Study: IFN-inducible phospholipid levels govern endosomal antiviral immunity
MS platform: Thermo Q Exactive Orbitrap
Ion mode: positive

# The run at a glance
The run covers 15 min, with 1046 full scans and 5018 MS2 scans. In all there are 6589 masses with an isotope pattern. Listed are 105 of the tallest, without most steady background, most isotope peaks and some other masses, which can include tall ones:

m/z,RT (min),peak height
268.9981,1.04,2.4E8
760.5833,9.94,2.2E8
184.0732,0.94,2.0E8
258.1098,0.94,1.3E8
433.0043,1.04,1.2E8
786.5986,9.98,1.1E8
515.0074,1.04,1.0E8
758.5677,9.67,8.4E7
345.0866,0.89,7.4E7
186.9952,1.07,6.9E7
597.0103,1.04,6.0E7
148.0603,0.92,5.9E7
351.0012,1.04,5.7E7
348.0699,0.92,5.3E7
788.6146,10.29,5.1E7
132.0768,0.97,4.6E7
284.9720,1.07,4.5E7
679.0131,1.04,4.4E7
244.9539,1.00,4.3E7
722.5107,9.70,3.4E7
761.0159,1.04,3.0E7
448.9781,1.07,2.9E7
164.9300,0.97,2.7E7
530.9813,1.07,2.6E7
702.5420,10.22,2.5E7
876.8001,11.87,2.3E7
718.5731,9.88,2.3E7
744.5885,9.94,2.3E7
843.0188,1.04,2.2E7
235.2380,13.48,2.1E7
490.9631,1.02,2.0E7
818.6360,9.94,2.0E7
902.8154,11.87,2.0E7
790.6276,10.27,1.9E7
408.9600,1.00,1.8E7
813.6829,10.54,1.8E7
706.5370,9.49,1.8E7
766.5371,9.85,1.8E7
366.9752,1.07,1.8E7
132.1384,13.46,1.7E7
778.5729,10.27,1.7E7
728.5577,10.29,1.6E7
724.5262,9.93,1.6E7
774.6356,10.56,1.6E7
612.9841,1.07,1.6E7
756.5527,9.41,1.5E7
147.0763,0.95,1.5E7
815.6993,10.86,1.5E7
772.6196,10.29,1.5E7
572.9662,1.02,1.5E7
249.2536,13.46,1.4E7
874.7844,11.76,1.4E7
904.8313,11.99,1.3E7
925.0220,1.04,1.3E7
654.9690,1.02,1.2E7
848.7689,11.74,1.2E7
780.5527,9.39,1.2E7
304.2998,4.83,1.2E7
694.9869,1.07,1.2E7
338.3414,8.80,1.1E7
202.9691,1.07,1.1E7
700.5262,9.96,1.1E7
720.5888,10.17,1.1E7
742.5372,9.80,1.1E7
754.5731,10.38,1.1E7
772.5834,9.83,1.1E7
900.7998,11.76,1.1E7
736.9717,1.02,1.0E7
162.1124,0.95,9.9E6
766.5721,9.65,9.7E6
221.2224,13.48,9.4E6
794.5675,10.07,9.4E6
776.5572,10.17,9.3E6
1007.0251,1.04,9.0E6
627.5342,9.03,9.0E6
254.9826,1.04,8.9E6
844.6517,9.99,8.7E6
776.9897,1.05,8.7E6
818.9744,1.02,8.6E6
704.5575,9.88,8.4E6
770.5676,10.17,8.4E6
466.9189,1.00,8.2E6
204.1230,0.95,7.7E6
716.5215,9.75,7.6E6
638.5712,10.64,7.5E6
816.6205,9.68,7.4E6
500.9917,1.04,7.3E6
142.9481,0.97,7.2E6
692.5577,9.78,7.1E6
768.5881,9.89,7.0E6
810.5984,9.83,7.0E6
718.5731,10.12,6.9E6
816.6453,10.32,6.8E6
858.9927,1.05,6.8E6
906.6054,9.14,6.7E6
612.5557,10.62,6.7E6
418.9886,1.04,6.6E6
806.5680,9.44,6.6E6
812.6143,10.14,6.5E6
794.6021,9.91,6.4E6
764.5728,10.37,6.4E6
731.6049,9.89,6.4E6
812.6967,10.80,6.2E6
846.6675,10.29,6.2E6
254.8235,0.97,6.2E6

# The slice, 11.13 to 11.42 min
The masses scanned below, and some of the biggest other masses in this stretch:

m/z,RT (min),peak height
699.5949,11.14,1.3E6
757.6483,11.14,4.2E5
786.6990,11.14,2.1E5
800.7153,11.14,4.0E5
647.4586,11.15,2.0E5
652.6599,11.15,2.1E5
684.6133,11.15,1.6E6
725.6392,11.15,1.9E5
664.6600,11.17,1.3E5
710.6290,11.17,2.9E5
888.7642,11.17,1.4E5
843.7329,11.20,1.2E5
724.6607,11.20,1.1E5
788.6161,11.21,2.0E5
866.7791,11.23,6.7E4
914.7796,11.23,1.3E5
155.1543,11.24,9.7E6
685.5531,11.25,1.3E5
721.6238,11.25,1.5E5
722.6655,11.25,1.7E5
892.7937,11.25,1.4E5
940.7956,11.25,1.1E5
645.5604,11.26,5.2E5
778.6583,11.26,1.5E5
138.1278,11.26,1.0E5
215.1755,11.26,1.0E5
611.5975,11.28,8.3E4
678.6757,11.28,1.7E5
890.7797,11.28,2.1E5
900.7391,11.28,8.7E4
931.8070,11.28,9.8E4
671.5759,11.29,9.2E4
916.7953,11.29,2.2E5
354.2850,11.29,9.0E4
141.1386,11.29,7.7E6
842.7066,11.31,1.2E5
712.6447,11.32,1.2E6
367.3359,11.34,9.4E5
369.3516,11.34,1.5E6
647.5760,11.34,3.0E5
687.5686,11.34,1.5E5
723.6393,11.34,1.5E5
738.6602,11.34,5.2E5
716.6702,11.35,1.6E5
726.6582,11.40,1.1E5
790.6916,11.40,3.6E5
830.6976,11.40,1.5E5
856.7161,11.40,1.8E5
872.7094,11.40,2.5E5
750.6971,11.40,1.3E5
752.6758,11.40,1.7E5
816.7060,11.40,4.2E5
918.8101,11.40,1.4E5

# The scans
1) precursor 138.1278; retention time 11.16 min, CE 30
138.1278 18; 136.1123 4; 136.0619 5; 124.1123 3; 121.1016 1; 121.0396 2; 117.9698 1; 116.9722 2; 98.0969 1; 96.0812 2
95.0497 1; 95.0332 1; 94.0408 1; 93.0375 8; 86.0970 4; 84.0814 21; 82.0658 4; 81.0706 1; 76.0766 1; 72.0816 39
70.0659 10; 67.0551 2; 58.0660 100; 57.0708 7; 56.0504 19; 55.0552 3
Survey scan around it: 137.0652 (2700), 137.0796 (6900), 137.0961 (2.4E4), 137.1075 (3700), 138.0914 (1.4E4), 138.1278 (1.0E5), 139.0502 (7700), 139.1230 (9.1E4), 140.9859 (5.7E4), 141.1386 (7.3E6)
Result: Composition C9H16N+; not identified further. Estimated probability 0.99.
Annotated peaks: 138.1278 C9H16N+ (precursor) | 86.0970 C5H12N+ (loss of C4H4) | 84.0814 C5H10N+ (loss of C4H6) | 72.0816 C4H10N+ (loss of C5H6) | 70.0659 C4H8N+ (loss of C5H8) | 58.0660 C3H8N+ (loss of C6H8) | 57.0708 C4H9+ (loss of C5H7N) | 56.0504 C3H6N+ (loss of C6H10)

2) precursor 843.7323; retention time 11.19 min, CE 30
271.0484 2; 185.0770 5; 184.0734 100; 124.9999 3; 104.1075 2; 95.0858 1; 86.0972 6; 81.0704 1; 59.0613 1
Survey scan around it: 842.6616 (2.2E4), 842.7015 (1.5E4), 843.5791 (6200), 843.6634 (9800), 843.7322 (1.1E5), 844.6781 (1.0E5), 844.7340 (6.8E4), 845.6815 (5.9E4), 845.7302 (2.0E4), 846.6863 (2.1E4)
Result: Level 3: SM 44:1;O2 | C49H99N2O6P | [M+H]+.
Annotated peaks: 184.0734 C5H15NO4P+ | 86.0972 C5H12N+

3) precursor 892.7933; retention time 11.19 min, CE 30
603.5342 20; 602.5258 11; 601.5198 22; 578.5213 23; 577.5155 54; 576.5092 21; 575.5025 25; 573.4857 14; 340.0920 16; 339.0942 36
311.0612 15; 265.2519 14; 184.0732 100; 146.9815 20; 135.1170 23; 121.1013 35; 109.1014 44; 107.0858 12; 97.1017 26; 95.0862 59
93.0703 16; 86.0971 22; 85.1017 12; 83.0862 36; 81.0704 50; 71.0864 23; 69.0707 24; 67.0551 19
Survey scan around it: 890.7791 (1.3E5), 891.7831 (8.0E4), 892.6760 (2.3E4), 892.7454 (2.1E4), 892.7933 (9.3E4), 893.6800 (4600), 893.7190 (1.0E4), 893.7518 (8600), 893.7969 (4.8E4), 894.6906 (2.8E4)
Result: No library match. No confident formula. Small ions: 135.1170 C10H15+, 121.1013 C9H13+, 109.1014 C8H13+, 107.0858 C8H11+, 97.1017 C7H13+, 95.0862 C7H11+, 93.0703 C7H9+, 86.0971 C5H12N+, 85.1017 C6H13+, 83.0862 C6H11+, 81.0704 C6H9+, 71.0864 C5H11+, 69.0707 C5H9+, 67.0551 C5H7+.

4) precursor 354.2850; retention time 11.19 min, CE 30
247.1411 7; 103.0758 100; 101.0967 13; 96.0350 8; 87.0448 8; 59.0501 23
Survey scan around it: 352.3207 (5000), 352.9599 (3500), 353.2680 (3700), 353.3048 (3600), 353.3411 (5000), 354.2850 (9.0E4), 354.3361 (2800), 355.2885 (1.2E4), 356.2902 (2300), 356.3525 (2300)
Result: Ion C17H40NO6+, likely [M+NH4]+ of C17H36O6; structure open. Estimated probability 0.92. Likely class: Organooxygen compounds.
Structure candidates for C17H36O6 [M+NH4]+, most likely first: CCCCOCCOCCOCOCCOCCOCCCC, p=0.40 | other, p=0.60
Annotated peaks: 103.0758 C5H11O2+ | 101.0967 C6H13O+ | 87.0448 C4H7O2+ | 59.0501 C3H7O+

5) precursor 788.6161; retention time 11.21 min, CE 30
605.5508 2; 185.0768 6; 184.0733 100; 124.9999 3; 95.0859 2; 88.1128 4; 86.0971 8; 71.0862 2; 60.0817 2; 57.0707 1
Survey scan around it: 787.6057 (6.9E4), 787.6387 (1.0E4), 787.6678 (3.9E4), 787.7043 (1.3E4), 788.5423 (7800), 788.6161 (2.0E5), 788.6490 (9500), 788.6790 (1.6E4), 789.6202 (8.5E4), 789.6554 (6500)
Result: [M+H]+ of PC 36:1, C44H86NO8P (rule-based lipid annotation).
Annotated peaks: 184.0733 C5H15NO4P+ | 88.1128 C5H14N+ | 86.0971 C5H12N+

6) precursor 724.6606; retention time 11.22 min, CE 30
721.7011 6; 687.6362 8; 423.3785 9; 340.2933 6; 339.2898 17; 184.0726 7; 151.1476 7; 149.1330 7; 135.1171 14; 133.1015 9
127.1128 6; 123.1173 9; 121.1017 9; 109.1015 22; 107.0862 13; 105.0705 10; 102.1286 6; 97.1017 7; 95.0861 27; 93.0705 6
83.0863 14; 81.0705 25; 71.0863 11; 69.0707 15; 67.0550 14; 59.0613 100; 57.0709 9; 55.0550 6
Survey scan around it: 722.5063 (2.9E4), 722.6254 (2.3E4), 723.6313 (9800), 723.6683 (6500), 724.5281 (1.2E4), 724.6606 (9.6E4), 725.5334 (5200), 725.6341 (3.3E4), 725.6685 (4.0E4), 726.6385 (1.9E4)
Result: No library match. No confident formula. Small ions: 149.1330 C11H17+, 135.1171 C10H15+, 133.1015 C10H13+, 127.1128 C8H15O+, 123.1173 C9H15+, 121.1017 C9H13+, 109.1015 C8H13+, 107.0862 C8H11+, 105.0705 C8H9+, 102.1286 C6H16N+, 97.1017 C7H13+, 95.0861 C7H11+, 93.0705 C7H9+, 83.0863 C6H11+, 81.0705 C6H9+, 71.0863 C5H11+, 69.0707 C5H9+, 67.0550 C5H7+, 59.0613 C2H7N2+, 55.0550 C4H7+.

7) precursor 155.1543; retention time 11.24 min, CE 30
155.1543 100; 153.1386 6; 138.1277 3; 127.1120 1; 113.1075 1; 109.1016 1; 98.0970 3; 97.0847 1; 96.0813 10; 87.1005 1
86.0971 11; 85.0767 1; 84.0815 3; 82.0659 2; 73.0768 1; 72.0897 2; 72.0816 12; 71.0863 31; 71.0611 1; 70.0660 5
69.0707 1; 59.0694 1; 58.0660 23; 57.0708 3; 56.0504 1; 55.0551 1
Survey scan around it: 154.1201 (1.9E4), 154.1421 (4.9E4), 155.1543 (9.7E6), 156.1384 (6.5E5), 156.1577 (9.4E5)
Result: Composition C9H19N2+; not identified further. Estimated probability 0.98.
Annotated peaks: 155.1543 C9H19N2+ (precursor) | 138.1277 C9H16N+ (loss of NH3) | 98.0970 C6H12N+ (loss of C3H7N) | 96.0813 C6H10N+ (loss of C3H9N) | 86.0971 C5H12N+ (loss of C4H7N) | 84.0815 C5H10N+ (loss of C4H9N) | 82.0659 C5H8N+ (loss of C4H11N) | 72.0816 C4H10N+ (loss of C5H9N) | 71.0863 C5H11+ (loss of C4H8N2) | 70.0660 C4H8N+ (loss of C5H11N) | 58.0660 C3H8N+ (loss of C6H11N) | 57.0708 C4H9+ (loss of C5H10N2)

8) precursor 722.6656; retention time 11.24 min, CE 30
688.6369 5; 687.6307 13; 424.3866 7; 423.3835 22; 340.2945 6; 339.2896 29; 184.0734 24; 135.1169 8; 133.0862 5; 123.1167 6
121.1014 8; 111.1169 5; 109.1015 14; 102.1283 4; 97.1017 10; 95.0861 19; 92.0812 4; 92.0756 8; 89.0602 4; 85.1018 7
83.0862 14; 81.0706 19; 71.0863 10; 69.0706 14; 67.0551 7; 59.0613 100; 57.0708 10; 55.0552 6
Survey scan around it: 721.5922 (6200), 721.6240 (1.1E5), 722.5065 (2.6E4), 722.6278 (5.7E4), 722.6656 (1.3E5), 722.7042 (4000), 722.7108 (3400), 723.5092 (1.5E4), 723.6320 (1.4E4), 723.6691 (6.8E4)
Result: diacylglycerol; DG 18:1_24:1; C45H84O5; [M+NH4]+. Double-bond positions are not determined.
Annotated peaks: 687.6307 C45H83O4+ (loss of H2O + NH3) | 423.3835 C27H51O3+ | 339.2896 C21H39O3+ | 135.1169 C10H15+ | 123.1167 C9H15+ | 121.1014 C9H13+ | 111.1169 C8H15+ | 109.1015 C8H13+ | 102.1283 C6H16N+ | 97.1017 C7H13+ | 95.0861 C7H11+ | 85.1018 C6H13+ | 83.0862 C6H11+ | 81.0706 C6H9+ | 71.0863 C5H11+ | 69.0706 C5H9+ | 67.0551 C5H7+ | 57.0708 C4H9+ | 55.0552 C4H7+

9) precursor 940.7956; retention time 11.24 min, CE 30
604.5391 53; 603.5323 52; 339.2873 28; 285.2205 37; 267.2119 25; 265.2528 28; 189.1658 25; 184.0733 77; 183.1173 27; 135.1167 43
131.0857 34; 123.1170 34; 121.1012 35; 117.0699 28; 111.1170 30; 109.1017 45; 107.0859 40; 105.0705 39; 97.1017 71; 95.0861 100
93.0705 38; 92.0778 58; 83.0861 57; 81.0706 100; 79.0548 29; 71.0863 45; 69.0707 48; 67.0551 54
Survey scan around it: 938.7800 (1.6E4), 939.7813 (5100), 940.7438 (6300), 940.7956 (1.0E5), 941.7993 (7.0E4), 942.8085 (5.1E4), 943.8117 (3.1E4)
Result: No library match. No confident formula. Small ions: 135.1167 C10H15+, 131.0857 C10H11+, 123.1170 C9H15+, 121.1012 C9H13+, 117.0699 C9H9+, 111.1170 C8H15+, 109.1017 C8H13+, 107.0859 C8H11+, 105.0705 C8H9+, 97.1017 C7H13+, 95.0861 C7H11+, 93.0705 C7H9+, 83.0861 C6H11+, 81.0706 C6H9+, 79.0548 C6H7+, 71.0863 C5H11+, 69.0707 C5H9+, 67.0551 C5H7+.

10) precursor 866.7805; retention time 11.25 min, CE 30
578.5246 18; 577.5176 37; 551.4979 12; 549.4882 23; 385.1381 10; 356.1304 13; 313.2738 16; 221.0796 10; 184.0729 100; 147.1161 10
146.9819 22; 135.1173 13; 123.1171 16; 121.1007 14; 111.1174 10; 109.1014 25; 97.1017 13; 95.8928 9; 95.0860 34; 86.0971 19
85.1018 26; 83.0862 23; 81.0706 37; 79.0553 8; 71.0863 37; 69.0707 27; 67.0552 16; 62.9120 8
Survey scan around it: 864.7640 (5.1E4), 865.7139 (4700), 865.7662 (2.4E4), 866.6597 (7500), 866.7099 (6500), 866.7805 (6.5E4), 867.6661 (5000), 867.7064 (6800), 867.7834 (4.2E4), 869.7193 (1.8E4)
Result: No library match. No confident formula. Small ions: 135.1173 C10H15+, 123.1171 C9H15+, 111.1174 C8H15+, 109.1014 C8H13+, 97.1017 C7H13+, 95.0860 C7H11+, 86.0971 C5H12N+, 85.1018 C6H13+, 83.0862 C6H11+, 81.0706 C6H9+, 79.0553 C6H7+, 71.0863 C5H11+, 69.0707 C5H9+, 67.0552 C5H7+.

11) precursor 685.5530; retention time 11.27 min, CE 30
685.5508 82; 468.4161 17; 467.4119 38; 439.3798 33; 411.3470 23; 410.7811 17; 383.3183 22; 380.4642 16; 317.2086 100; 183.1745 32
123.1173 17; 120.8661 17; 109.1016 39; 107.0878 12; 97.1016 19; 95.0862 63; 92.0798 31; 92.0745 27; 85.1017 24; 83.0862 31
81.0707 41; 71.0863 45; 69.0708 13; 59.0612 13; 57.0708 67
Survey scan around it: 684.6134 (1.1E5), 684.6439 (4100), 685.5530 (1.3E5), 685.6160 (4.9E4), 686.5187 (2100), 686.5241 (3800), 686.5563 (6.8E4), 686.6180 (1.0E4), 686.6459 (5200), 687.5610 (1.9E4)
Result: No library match. No confident formula. Small ions: 123.1173 C9H15+, 109.1016 C8H13+, 97.1016 C7H13+, 95.0862 C7H11+, 85.1017 C6H13+, 83.0862 C6H11+, 81.0707 C6H9+, 71.0863 C5H11+, 69.0708 C5H9+, 59.0612 C2H7N2+, 57.0708 C4H9+.

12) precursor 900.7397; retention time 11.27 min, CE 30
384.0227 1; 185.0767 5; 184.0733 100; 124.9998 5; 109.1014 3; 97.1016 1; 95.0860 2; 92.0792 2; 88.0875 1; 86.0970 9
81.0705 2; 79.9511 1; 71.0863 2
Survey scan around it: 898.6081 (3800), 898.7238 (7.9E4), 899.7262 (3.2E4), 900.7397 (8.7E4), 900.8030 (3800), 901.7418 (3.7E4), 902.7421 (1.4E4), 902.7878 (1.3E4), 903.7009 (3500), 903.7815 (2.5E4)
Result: Level 3: PC 44:1 | C52H102NO8P | [M+H]+.
Annotated peaks: 184.0733 C5H15NO4P+ | 124.9998 C2H6O4P+ | 86.0970 C5H12N+

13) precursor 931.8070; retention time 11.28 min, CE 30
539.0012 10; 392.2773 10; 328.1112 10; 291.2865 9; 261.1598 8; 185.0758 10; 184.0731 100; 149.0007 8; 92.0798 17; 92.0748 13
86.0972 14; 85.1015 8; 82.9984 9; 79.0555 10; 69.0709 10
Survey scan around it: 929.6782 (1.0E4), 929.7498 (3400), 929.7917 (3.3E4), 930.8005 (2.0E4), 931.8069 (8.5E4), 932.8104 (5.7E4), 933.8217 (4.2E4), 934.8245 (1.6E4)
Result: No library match. No confident formula. Small ions: 86.0972 C5H12N+, 85.1015 C6H13+.

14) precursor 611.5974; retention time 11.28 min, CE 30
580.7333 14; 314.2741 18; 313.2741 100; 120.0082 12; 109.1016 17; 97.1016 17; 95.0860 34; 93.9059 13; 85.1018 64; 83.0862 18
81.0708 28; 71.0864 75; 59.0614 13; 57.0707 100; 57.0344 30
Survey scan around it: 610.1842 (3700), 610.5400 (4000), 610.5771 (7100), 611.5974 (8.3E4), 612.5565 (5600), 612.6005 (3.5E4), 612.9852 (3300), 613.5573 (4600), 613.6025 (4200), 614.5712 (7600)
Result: Composition C39H79O4+; not identified further. Estimated probability 1.00. Likely class: Glycerolipids.
Annotated peaks: 313.2741 C19H37O3+ | 109.1016 C8H13+ | 97.1016 C7H13+ | 95.0860 C7H11+ | 85.1018 C6H13+ | 83.0862 C6H11+ | 81.0708 C6H9+ | 71.0864 C5H11+ | 57.0707 C4H9+ | 57.0344 C3H5O+

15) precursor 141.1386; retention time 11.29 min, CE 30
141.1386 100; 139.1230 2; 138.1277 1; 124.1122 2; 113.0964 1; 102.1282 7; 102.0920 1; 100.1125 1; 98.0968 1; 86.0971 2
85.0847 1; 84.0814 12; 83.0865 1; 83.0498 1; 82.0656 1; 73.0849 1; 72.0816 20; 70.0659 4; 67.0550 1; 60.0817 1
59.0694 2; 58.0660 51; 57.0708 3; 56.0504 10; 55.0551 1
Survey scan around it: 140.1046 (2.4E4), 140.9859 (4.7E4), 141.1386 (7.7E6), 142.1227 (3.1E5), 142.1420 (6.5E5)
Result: Ion C8H17N2+, likely [M+H]+ of C8H16N2; structure open. Estimated probability 0.72.
Annotated peaks: 141.1386 C8H17N2+ (precursor) | 102.1282 C6H16N+ (loss of C2HN) | 86.0971 C5H12N+ (loss of C3H5N) | 84.0814 C5H10N+ (loss of C3H7N) | 72.0816 C4H10N+ (loss of C4H7N) | 70.0659 C4H8N+ (loss of C4H9N) | 58.0660 C3H8N+ (loss of C5H9N) | 57.0708 C4H9+ (loss of C4H8N2) | 56.0504 C3H6N+ (loss of C5H11N)

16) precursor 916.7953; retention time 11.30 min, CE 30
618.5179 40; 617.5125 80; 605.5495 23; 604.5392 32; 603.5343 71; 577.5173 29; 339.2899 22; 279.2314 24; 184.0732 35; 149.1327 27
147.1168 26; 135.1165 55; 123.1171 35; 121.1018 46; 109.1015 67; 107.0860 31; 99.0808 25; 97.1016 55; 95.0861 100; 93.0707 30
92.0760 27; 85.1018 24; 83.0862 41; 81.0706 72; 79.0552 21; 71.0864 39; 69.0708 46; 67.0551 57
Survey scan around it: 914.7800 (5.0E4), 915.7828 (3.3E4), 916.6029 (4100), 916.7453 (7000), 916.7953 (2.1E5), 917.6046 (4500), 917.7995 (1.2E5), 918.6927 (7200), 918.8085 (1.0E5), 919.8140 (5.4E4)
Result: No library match. No confident formula. Small ions: 149.1327 C11H17+, 147.1168 C11H15+, 123.1171 C9H15+, 121.1018 C9H13+, 109.1015 C8H13+, 107.0860 C8H11+, 99.0808 C6H11O+, 97.1016 C7H13+, 95.0861 C7H11+, 93.0707 C7H9+, 85.1018 C6H13+, 83.0862 C6H11+, 81.0706 C6H9+, 79.0552 C6H7+, 71.0864 C5H11+, 69.0708 C5H9+, 67.0551 C5H7+.

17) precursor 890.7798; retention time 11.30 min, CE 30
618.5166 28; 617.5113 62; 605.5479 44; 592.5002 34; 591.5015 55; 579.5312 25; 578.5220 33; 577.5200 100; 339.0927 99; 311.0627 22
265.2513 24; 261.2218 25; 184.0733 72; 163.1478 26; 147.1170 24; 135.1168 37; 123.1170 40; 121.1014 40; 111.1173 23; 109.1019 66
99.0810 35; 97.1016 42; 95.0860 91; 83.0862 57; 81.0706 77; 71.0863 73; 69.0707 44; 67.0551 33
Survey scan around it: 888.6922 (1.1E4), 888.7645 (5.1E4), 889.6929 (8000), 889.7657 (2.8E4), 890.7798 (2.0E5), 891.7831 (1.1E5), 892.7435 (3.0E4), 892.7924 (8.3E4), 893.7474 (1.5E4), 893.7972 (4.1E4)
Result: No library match. No confident formula. Small ions: 147.1170 C11H15+, 135.1168 C10H15+, 123.1170 C9H15+, 121.1014 C9H13+, 111.1173 C8H15+, 109.1019 C8H13+, 99.0810 C6H11O+, 97.1016 C7H13+, 95.0860 C7H11+, 83.0862 C6H11+, 81.0706 C6H9+, 71.0863 C5H11+, 69.0707 C5H9+, 67.0551 C5H7+.

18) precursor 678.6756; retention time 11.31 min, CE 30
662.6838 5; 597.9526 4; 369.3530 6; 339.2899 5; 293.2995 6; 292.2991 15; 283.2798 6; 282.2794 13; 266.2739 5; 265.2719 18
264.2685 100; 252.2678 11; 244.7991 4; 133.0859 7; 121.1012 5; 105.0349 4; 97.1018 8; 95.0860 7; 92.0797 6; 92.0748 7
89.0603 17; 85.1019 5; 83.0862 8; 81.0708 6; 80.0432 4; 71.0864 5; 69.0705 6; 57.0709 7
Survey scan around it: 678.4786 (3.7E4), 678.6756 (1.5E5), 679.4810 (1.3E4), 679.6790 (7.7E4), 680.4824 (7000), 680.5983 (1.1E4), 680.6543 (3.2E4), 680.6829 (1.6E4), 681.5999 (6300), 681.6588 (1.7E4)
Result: Lipid: Cer 18:1;O2/26:0 (C44H87NO3, [M+H]+).
Annotated peaks: 369.3530 C27H45+ | 339.2899 C21H39O3+ | 282.2794 C18H36NO+ | 264.2685 C18H34N+ | 121.1012 C9H13+ | 105.0349 C7H5O+ | 97.1018 C7H13+ | 95.0860 C7H11+ | 85.1019 C6H13+ | 83.0862 C6H11+ | 81.0708 C6H9+ | 71.0864 C5H11+ | 69.0705 C5H9+ | 57.0709 C4H9+

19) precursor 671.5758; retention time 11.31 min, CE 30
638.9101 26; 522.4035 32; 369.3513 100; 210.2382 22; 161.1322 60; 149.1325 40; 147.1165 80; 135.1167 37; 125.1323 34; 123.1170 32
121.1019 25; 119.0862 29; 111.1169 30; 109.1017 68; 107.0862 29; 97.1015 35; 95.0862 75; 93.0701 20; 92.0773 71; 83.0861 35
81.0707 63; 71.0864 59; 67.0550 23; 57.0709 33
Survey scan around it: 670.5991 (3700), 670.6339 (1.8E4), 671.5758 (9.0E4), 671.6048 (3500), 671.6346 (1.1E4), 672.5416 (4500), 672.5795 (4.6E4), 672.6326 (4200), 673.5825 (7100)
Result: Ion formula probably C47H75O2+. Estimated probability 0.61.
Annotated peaks: 369.3513 C27H45+ | 161.1322 C12H17+ | 149.1325 C11H17+ | 147.1165 C11H15+ | 135.1167 C10H15+ | 125.1323 C9H17+ | 123.1170 C9H15+ | 121.1019 C9H13+ | 119.0862 C9H11+ | 111.1169 C8H15+ | 109.1017 C8H13+ | 107.0862 C8H11+ | 97.1015 C7H13+ | 95.0862 C7H11+ | 93.0701 C7H9+ | 83.0861 C6H11+ | 81.0707 C6H9+ | 71.0864 C5H11+ | 67.0550 C5H7+ | 57.0709 C4H9+

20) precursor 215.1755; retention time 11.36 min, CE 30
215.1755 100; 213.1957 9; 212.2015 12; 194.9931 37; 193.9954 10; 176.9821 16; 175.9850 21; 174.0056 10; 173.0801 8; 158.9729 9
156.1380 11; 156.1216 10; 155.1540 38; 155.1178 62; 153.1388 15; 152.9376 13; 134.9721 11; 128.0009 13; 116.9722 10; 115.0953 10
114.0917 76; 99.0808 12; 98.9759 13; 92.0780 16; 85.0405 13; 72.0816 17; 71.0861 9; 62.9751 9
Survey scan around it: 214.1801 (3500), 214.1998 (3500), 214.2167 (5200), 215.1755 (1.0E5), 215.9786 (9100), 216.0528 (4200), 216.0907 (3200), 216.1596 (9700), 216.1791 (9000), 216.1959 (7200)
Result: Ion formula probably C11H23N2O2+. The call may need more than this one scan.

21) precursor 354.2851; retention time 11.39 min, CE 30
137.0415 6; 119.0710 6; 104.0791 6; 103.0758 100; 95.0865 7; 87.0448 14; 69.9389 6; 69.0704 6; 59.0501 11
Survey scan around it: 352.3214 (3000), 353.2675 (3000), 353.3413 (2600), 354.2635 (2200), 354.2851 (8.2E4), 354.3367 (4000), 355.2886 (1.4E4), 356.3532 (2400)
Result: Ion C17H40NO6+, likely [M+NH4]+ of C17H36O6; structure open. Estimated probability 0.91. Likely class: Organooxygen compounds.
Structure candidates for C17H36O6 [M+NH4]+, most likely first: CCCCOCCOCCOCOCCOCCOCCCC, p=0.40 | other, p=0.60
Annotated peaks: 119.0710 C5H11O3+ | 103.0758 C5H11O2+ | 95.0865 C7H11+ | 87.0448 C4H7O2+ | 69.0704 C5H9+ | 59.0501 C3H7O+

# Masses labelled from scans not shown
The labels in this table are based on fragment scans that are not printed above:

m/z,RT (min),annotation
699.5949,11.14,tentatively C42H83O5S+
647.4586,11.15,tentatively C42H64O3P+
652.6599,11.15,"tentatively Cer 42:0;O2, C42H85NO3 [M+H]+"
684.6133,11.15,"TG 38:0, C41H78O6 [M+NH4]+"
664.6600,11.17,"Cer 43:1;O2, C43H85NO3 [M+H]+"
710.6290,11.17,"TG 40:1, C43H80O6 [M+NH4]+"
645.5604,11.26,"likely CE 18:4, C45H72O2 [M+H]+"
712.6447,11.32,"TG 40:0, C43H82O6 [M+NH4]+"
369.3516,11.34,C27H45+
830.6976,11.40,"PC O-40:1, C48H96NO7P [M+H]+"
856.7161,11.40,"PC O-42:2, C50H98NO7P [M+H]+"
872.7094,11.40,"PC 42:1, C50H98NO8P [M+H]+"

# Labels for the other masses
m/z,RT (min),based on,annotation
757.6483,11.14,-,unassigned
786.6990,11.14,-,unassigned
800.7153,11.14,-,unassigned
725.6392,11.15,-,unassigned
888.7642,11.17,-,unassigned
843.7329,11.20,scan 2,"SM 44:1;O2, C49H99N2O6P [M+H]+"
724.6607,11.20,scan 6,unassigned
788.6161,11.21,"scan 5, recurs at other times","PC 36:1, C44H86NO8P [M+H]+ (perhaps background, or a peak's tail)"
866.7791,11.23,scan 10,unassigned
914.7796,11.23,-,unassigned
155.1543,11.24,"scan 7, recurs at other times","C9H19N2+ (perhaps background, or a peak's tail)"
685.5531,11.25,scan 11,unassigned
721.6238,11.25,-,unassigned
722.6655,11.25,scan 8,"DG 18:1_24:1, C45H84O5 [M+NH4]+"
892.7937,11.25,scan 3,unassigned
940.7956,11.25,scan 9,unassigned
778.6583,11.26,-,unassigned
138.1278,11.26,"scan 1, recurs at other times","C9H16N+ (perhaps background, or a peak's tail)"
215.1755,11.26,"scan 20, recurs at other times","tentatively C11H23N2O2+ (perhaps background, or a peak's tail)"
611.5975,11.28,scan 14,C39H79O4+
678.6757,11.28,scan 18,"Cer 18:1;O2/26:0, C44H87NO3 [M+H]+"
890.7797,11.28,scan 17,unassigned
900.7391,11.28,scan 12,"PC 44:1, C52H102NO8P [M+H]+"
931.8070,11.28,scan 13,unassigned
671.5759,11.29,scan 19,tentatively C47H75O2+
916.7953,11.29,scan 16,unassigned
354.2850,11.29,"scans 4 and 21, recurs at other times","probably C17H36O6 [M+NH4]+ (perhaps background, or a peak's tail)"
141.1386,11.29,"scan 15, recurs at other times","probably C8H16N2 [M+H]+ (perhaps background, or a peak's tail)"
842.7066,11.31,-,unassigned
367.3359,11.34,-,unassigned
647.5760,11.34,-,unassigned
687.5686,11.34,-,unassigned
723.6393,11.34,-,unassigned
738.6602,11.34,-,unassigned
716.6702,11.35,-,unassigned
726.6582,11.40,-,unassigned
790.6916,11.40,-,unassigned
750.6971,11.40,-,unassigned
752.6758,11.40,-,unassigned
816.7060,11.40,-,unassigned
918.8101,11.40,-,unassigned